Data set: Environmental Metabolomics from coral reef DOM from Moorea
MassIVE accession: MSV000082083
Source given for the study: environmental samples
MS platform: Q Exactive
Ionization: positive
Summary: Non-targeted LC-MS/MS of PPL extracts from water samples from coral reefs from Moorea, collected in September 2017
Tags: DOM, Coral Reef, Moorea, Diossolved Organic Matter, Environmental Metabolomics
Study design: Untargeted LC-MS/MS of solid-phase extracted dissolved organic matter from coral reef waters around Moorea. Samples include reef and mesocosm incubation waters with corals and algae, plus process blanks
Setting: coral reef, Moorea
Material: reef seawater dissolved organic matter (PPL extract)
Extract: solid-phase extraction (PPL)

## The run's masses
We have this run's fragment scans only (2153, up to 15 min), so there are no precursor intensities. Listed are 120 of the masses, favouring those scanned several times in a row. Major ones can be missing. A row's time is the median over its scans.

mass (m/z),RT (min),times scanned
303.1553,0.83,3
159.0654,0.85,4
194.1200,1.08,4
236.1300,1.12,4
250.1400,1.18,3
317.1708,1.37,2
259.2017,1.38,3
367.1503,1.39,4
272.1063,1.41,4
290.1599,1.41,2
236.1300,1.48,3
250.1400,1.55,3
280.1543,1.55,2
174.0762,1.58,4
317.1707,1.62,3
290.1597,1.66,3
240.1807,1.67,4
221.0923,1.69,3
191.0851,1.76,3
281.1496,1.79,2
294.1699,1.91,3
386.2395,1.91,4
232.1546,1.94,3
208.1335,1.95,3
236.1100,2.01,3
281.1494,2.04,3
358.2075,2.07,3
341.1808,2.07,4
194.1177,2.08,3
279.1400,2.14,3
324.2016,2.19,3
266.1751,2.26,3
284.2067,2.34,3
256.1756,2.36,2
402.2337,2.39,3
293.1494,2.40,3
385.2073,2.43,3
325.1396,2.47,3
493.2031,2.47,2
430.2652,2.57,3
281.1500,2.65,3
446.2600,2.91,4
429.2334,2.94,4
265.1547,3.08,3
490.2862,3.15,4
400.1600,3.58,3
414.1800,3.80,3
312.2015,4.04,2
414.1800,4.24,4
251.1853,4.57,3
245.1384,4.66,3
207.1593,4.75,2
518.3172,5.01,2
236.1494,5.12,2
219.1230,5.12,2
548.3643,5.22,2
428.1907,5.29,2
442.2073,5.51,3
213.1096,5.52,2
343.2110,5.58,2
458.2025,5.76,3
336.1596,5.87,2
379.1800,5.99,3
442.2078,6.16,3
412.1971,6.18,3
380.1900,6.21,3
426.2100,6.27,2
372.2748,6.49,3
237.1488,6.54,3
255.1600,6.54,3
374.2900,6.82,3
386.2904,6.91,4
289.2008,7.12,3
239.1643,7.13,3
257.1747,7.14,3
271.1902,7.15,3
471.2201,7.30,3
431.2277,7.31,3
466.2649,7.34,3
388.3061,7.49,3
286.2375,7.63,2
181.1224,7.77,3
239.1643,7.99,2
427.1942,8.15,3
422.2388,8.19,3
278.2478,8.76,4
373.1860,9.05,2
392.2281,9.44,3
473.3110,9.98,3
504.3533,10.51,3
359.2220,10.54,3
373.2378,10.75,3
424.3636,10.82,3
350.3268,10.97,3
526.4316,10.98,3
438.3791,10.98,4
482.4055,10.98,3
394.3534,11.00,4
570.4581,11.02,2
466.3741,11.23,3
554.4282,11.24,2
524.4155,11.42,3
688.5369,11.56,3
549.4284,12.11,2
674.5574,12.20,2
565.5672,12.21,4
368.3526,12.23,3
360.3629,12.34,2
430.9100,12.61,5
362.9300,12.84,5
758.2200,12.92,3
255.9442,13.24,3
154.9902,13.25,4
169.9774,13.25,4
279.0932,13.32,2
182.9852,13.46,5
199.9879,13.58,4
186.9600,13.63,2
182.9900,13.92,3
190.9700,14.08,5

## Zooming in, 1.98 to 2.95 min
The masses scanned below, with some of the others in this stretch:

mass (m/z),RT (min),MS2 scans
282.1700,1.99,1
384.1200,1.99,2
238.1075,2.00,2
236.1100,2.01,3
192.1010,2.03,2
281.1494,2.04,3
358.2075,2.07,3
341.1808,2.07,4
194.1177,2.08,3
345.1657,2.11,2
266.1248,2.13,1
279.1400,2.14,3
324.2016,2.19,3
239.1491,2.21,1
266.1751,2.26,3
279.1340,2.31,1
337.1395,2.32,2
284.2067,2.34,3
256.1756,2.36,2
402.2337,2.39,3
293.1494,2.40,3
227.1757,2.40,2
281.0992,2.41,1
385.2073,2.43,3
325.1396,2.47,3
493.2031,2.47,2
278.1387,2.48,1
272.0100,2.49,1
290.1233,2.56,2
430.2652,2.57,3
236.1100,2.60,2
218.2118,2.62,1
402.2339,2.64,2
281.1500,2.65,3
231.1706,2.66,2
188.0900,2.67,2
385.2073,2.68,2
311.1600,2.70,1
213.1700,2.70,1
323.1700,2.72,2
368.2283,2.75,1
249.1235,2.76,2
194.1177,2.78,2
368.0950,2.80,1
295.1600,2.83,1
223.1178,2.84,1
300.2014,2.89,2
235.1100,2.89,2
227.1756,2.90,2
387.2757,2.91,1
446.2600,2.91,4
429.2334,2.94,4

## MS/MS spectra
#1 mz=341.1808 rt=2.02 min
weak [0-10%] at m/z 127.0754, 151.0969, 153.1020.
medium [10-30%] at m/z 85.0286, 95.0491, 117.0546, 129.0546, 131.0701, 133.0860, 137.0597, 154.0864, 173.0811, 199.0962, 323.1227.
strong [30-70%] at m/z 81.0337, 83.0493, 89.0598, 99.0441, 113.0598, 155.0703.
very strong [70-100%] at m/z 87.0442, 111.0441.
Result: Ranked ion formulas (unconfirmed): C14H29O9+ 0.83. If right, neutral C14H28O9, [M+H]+. If C14H29O9+: fragment formulas: 173.0811 C8H13O4+, 155.0703 C8H11O3+, 151.0969 C6H15O4+, 137.0597 C8H9O2+, 133.0860 C6H13O3+, 131.0701 C6H11O3+, 129.0546 C6H9O3+, 127.0754 C7H11O2+, 117.0546 C5H9O3+, 113.0598 C6H9O2+, 111.0441 C6H7O2+, 99.0441 C5H7O2+, 95.0491 C6H7O+, 89.0598 C4H9O2+, 87.0442 C4H7O2+, 85.0286 C4H5O2+, 83.0493 C5H7O+, 81.0337 C5H5O+. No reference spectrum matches.

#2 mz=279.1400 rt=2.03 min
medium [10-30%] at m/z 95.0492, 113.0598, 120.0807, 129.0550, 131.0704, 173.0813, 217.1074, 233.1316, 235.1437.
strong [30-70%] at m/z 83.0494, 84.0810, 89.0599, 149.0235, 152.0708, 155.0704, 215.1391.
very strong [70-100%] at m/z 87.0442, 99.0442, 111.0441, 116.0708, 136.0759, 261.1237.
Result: Small ions: 113.0598 C6H9O2+, 111.0441 C6H7O2+, 99.0442 C5H7O2+, 95.0492 C6H7O+, 89.0599 C4H9O2+, 87.0442 C4H7O2+, 83.0494 C5H7O+. Possible markers: 89.0599 (polyethylene glycol unit). No formula scored well. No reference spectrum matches.

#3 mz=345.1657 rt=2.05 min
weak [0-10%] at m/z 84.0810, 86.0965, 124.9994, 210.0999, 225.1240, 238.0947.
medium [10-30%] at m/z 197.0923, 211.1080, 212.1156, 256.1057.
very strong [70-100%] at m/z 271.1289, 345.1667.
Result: Ion C15H25N2O7+, likely [M+H]+ of C15H24N2O7; structure open.
Annotated peaks:
84.0810 = C5H10N+
86.0965 = C5H12N+
197.0923 = C9H13N2O3+
211.1080 = C10H15N2O3+
212.1156 = C10H16N2O3+•
225.1240 = C11H17N2O3+
256.1057 = C11H16N2O5+•
271.1289 = C12H19N2O5+
345.1667 = C15H25N2O7+ precursor

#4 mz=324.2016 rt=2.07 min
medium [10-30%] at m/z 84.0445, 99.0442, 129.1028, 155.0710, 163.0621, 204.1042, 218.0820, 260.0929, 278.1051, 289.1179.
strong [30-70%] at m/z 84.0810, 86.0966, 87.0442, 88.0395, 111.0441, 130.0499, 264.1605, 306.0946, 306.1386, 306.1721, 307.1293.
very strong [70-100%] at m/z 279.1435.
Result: Mass differences fit C2H7N to 279.1435. Small ions: 129.1028 C6H13N2O+, 111.0441 C6H7O2+, 99.0442 C5H7O2+, 88.0395 C3H6NO2+, 87.0442 C4H7O2+, 86.0966 C5H12N+, 84.0810 C5H10N+, 84.0445 C4H6NO+. Possible markers: 86.0966 (leucine or isoleucine immonium), 84.0810 (lysine or pipecolate immonium), 84.0445 (glutamate or glutamine fragment). No formula scored well. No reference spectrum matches.

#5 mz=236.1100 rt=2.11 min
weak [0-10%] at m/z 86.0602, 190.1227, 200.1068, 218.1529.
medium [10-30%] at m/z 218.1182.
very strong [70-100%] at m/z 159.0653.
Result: Small ions: 86.0602 C4H8NO+. No formula scored well. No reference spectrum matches.

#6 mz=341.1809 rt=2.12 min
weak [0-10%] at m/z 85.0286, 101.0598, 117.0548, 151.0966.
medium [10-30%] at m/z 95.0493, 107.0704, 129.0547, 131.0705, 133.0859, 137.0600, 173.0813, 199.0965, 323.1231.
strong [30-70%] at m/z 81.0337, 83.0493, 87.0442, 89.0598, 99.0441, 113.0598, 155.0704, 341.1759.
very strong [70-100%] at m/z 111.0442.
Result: Ion formula probably C14H29O9+.
Annotated peaks:
81.0337 = C5H5O+
83.0493 = C5H7O+
85.0286 = C4H5O2+
87.0442 = C4H7O2+
89.0598 = C4H9O2+
95.0493 = C6H7O+
99.0441 = C5H7O2+
101.0598 = C5H9O2+
107.0704 = C4H11O3+
111.0442 = C6H7O2+
113.0598 = C6H9O2+
117.0548 = C5H9O3+
129.0547 = C6H9O3+
131.0705 = C6H11O3+
133.0859 = C6H13O3+
137.0600 = C8H9O2+
151.0966 = C6H15O4+
155.0704 = C8H11O3+
173.0813 = C8H13O4+

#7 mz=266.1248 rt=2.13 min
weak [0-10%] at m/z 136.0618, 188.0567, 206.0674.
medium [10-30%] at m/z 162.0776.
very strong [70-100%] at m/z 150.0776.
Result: Formula only (level 4): C11H15N5O3, [M+H]+.
Annotated peaks:
136.0618 = C5H6N5+
150.0776 = C6H8N5+
162.0776 = C7H8N5+
188.0567 = C8H6N5O+
206.0674 = C8H8N5O2+

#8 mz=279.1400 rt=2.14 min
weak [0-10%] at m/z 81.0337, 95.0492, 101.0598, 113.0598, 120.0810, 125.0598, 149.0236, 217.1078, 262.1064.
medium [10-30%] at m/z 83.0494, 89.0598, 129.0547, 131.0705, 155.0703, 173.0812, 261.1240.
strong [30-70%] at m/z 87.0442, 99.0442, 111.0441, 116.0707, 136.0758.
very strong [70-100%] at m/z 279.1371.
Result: Small ions: 125.0598 C7H9O2+, 113.0598 C6H9O2+, 111.0441 C6H7O2+, 101.0598 C5H9O2+, 99.0442 C5H7O2+, 95.0492 C6H7O+, 89.0598 C4H9O2+, 87.0442 C4H7O2+, 83.0494 C5H7O+, 81.0337 C5H5O+. Possible markers: 89.0598 (polyethylene glycol unit). No formula scored well. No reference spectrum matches.

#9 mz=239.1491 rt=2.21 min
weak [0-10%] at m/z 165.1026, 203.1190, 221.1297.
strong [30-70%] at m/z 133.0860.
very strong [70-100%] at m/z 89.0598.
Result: The ion is C10H23O6+. May be an in-source fragment.
Annotated peaks:
89.0598 = C4H9O2+
133.0860 = C6H13O3+

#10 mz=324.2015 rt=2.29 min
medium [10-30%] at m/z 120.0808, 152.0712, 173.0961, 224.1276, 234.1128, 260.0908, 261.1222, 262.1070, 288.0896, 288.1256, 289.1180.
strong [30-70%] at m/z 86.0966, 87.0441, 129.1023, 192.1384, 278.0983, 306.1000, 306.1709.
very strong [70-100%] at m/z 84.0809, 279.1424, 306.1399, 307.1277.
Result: Small ions: 129.1023 C6H13N2O+, 120.0808 C8H10N+, 87.0441 C4H7O2+, 86.0966 C5H12N+, 84.0809 C5H10N+. Possible markers: 120.0808 (phenylalanine immonium), 86.0966 (leucine or isoleucine immonium), 84.0809 (lysine or pipecolate immonium). No formula scored well. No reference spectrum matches.

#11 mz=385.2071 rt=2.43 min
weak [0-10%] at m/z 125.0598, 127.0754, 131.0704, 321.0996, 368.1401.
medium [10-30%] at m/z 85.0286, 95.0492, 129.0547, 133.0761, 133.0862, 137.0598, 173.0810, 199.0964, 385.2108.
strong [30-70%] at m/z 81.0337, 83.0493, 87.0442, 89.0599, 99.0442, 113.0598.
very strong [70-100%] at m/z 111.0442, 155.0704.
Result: Ion C16H33O10+, likely [M+H]+ of C16H32O10; structure open.
Annotated peaks:
81.0337 = C5H5O+
83.0493 = C5H7O+
85.0286 = C4H5O2+
87.0442 = C4H7O2+
89.0599 = C4H9O2+
95.0492 = C6H7O+
99.0442 = C5H7O2+
111.0442 = C6H7O2+
113.0598 = C6H9O2+
125.0598 = C7H9O2+
127.0754 = C7H11O2+
129.0547 = C6H9O3+
131.0704 = C6H11O3+
133.0862 = C6H13O3+
137.0598 = C8H9O2+
155.0704 = C8H11O3+
173.0810 = C8H13O4+
199.0964 = C10H15O4+
385.2108 = C16H33O10+ precursor

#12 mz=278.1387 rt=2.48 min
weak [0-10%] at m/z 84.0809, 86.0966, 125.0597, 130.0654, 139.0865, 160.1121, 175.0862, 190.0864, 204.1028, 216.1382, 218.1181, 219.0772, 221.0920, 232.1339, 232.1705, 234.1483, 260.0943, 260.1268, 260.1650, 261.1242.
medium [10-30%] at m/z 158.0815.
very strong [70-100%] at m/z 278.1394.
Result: The ion is C15H20NO4+.
Annotated peaks:
84.0809 = C5H10N+
86.0966 = C5H12N+
125.0597 = C7H9O2+
130.0654 = C9H8N+
158.0815 = C7H12NO3+
160.1121 = C11H14N+
190.0864 = C11H12NO2+
204.1028 = C12H14NO2+
216.1382 = C14H18NO+
218.1181 = C13H16NO2+
232.1339 = C14H18NO2+
234.1483 = C14H20NO2+
278.1394 = C15H20NO4+ precursor

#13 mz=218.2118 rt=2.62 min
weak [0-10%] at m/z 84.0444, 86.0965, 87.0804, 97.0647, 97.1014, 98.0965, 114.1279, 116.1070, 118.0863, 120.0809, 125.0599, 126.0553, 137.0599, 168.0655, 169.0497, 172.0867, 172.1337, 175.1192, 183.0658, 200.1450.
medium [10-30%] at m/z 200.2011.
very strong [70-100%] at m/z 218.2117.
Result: Ion C12H28NO2+, likely [M+H]+ of C12H27NO2; structure open.
Annotated peaks:
86.0965 = C5H12N+
87.0804 = C5H11O+
97.0647 = C6H9O+
97.1014 = C7H13+
98.0965 = C6H12N+
114.1279 = C7H16N+
116.1070 = C6H14NO+
118.0863 = C5H12NO2+
200.2011 = C12H26NO+
218.2117 = C12H28NO2+ precursor

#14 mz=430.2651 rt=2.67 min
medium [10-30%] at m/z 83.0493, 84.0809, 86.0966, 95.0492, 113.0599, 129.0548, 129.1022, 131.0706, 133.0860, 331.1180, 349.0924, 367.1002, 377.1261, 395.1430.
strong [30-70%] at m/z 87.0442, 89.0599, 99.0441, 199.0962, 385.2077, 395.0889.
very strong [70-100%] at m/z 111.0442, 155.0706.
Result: The ion is C18H40NO10+.
Annotated peaks:
83.0493 = C5H7O+
87.0442 = C4H7O2+
89.0599 = C4H9O2+
95.0492 = C6H7O+
99.0441 = C5H7O2+
111.0442 = C6H7O2+
113.0599 = C6H9O2+
129.0548 = C6H9O3+
131.0706 = C6H11O3+
133.0860 = C6H13O3+
155.0706 = C8H11O3+
199.0962 = C10H15O4+
385.2077 = C16H33O10+

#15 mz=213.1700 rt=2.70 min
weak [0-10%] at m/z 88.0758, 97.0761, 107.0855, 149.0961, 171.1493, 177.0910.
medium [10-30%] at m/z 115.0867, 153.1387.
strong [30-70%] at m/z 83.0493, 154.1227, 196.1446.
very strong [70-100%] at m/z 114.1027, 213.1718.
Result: Mass differences fit NH3 to 196.1446. Small ions: 154.1227 C9H16NO+, 153.1387 C9H17N2+, 115.0867 C5H11N2O+, 114.1027 C5H12N3+. No formula scored well. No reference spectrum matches.

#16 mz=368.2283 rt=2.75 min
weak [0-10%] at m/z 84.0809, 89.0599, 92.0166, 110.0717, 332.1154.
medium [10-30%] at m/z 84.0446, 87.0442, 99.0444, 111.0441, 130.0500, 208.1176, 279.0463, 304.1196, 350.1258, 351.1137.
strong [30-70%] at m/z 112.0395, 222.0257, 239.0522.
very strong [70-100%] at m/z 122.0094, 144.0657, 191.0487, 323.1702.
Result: Mass differences fit C2H7N to 323.1702. Small ions: 144.0657 C6H10NO3+, 130.0500 C5H8NO3+, 112.0395 C5H6NO2+, 111.0441 C6H7O2+, 110.0717 C5H8N3+, 99.0444 C5H7O2+, 89.0599 C4H9O2+, 87.0442 C4H7O2+, 84.0809 C5H10N+, 84.0446 C4H6NO+. Possible markers: 84.0446 (glutamate or glutamine fragment). No formula scored well. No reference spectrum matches.

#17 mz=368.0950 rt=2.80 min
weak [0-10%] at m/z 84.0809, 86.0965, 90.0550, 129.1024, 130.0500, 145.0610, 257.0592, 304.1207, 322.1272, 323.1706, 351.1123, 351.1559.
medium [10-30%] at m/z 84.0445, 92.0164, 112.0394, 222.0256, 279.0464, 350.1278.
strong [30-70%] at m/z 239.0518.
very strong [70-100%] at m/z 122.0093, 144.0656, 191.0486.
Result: Ion C12H22N3O6S2+, likely [M+H]+ of C12H21N3O6S2; structure open.
Annotated peaks:
84.0445 = C4H6NO+
84.0809 = C5H10N+
86.0965 = C5H12N+
90.0550 = C3H8NO2+
92.0164 = C2H6NOS+
112.0394 = C5H6NO2+
129.1024 = C6H13N2O+
130.0500 = C5H8NO3+
144.0656 = C6H10NO3+
145.0610 = C5H9N2O3+
191.0486 = C6H11N2O3S+
222.0256 = C7H12NO3S2+
239.0518 = C7H15N2O3S2+
257.0592 = C10H13N2O4S+
279.0464 = C9H15N2O4S2+

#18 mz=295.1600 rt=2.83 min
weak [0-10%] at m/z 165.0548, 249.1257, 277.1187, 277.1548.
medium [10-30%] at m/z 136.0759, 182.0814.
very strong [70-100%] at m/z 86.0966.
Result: Small ions: 136.0759 C8H10NO+, 86.0966 C5H12N+. Possible markers: 86.0966 (leucine or isoleucine immonium). No formula scored well. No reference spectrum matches.

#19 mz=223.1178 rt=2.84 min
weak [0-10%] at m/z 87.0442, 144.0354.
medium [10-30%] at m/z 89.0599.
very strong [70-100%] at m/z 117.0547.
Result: The ion is C9H19O6+. Class: Carboxylic acids and derivatives.
Annotated peaks:
87.0442 = C4H7O2+
89.0599 = C4H9O2+
117.0547 = C5H9O3+

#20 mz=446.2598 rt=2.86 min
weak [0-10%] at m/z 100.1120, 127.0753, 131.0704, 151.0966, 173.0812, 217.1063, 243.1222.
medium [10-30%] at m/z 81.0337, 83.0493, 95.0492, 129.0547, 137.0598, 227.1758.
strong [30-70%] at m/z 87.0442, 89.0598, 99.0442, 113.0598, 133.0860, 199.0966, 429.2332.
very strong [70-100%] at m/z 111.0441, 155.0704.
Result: Ion C18H40NO11+, likely [M+NH4]+ of C18H36O11; structure open. Class: Organooxygen compounds.
Annotated peaks:
81.0337 = C5H5O+
83.0493 = C5H7O+
87.0442 = C4H7O2+
89.0598 = C4H9O2+
95.0492 = C6H7O+
99.0442 = C5H7O2+
111.0441 = C6H7O2+
113.0598 = C6H9O2+
127.0753 = C7H11O2+
129.0547 = C6H9O3+
131.0704 = C6H11O3+
133.0860 = C6H13O3+
137.0598 = C8H9O2+
151.0966 = C6H15O4+
155.0704 = C8H11O3+
173.0812 = C8H13O4+
199.0966 = C10H15O4+
217.1063 = C10H17O5+
243.1222 = C12H19O5+
429.2332 = C18H37O11+

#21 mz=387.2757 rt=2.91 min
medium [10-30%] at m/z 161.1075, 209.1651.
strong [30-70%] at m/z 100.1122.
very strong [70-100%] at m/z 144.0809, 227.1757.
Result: Ion C22H35N4O2+, likely [M+H]+ of C22H34N4O2; structure open. Class: Indoles and derivatives.
Annotated peaks:
100.1122 = C6H14N+
144.0809 = C10H10N+
161.1075 = C10H13N2+
209.1651 = C12H21N2O+
227.1757 = C12H23N2O2+

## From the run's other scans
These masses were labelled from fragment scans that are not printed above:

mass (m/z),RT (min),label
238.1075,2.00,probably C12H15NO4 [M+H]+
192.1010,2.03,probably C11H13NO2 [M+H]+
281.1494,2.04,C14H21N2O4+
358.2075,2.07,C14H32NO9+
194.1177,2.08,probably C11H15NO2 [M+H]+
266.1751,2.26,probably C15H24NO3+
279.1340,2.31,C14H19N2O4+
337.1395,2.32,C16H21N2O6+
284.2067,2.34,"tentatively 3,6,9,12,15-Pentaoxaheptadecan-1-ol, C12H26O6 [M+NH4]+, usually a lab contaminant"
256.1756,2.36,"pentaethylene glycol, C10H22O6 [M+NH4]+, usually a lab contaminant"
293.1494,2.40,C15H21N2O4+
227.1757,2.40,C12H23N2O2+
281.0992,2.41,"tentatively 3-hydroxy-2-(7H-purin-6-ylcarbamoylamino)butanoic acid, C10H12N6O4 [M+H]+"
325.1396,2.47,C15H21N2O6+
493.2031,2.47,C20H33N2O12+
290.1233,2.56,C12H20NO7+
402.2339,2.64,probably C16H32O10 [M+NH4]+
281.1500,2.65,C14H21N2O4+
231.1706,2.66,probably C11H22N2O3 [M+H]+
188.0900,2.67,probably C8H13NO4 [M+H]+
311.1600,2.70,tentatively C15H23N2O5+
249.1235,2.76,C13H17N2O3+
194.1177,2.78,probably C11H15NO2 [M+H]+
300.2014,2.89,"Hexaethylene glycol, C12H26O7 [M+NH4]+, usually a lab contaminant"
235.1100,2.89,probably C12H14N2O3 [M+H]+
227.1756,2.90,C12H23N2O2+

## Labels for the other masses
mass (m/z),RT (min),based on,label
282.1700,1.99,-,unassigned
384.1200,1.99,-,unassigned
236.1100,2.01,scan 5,unassigned
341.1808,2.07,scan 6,tentatively C14H29O9+
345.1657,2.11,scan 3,probably C15H24N2O7 [M+H]+
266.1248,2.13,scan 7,probably C11H15N5O3 [M+H]+
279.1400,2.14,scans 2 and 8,unassigned
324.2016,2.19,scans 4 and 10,unassigned
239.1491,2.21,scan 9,C10H23O6+
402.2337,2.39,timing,probably [M+NH4]+ of the molecule that gives 385.2073 (C16H32O10)
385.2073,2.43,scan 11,probably C16H32O10 [M+H]+
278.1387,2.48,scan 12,C15H20NO4+
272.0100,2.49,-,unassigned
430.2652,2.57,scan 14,C18H40NO10+
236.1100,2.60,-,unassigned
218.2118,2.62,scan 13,probably C12H27NO2 [M+H]+
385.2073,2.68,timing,probably [M+H]+ of the molecule that gives 402.2339 (C16H32O10)
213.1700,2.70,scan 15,unassigned
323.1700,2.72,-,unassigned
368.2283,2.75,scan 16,unassigned
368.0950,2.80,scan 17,probably C12H21N3O6S2 [M+H]+
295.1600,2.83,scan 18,unassigned
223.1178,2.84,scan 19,C9H19O6+
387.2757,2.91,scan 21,probably C22H34N4O2 [M+H]+
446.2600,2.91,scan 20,probably C18H36O11 [M+NH4]+
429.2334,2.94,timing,probably [M+H]+ of the molecule that gives 446.2600 (C18H36O11)

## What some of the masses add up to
- At 2.43 min, 2 masses probably come from one molecule, C16H32O10: 385.2073 [M+H]+ and 402.2337 [M+NH4]+.
- At 2.64 min, 2 masses probably come from one molecule, C16H32O10: 402.2339 [M+NH4]+ and 385.2073 [M+H]+.
- At 2.91 min, 2 masses probably come from one molecule, C18H36O11: 446.2600 [M+NH4]+ and 429.2334 [M+H]+.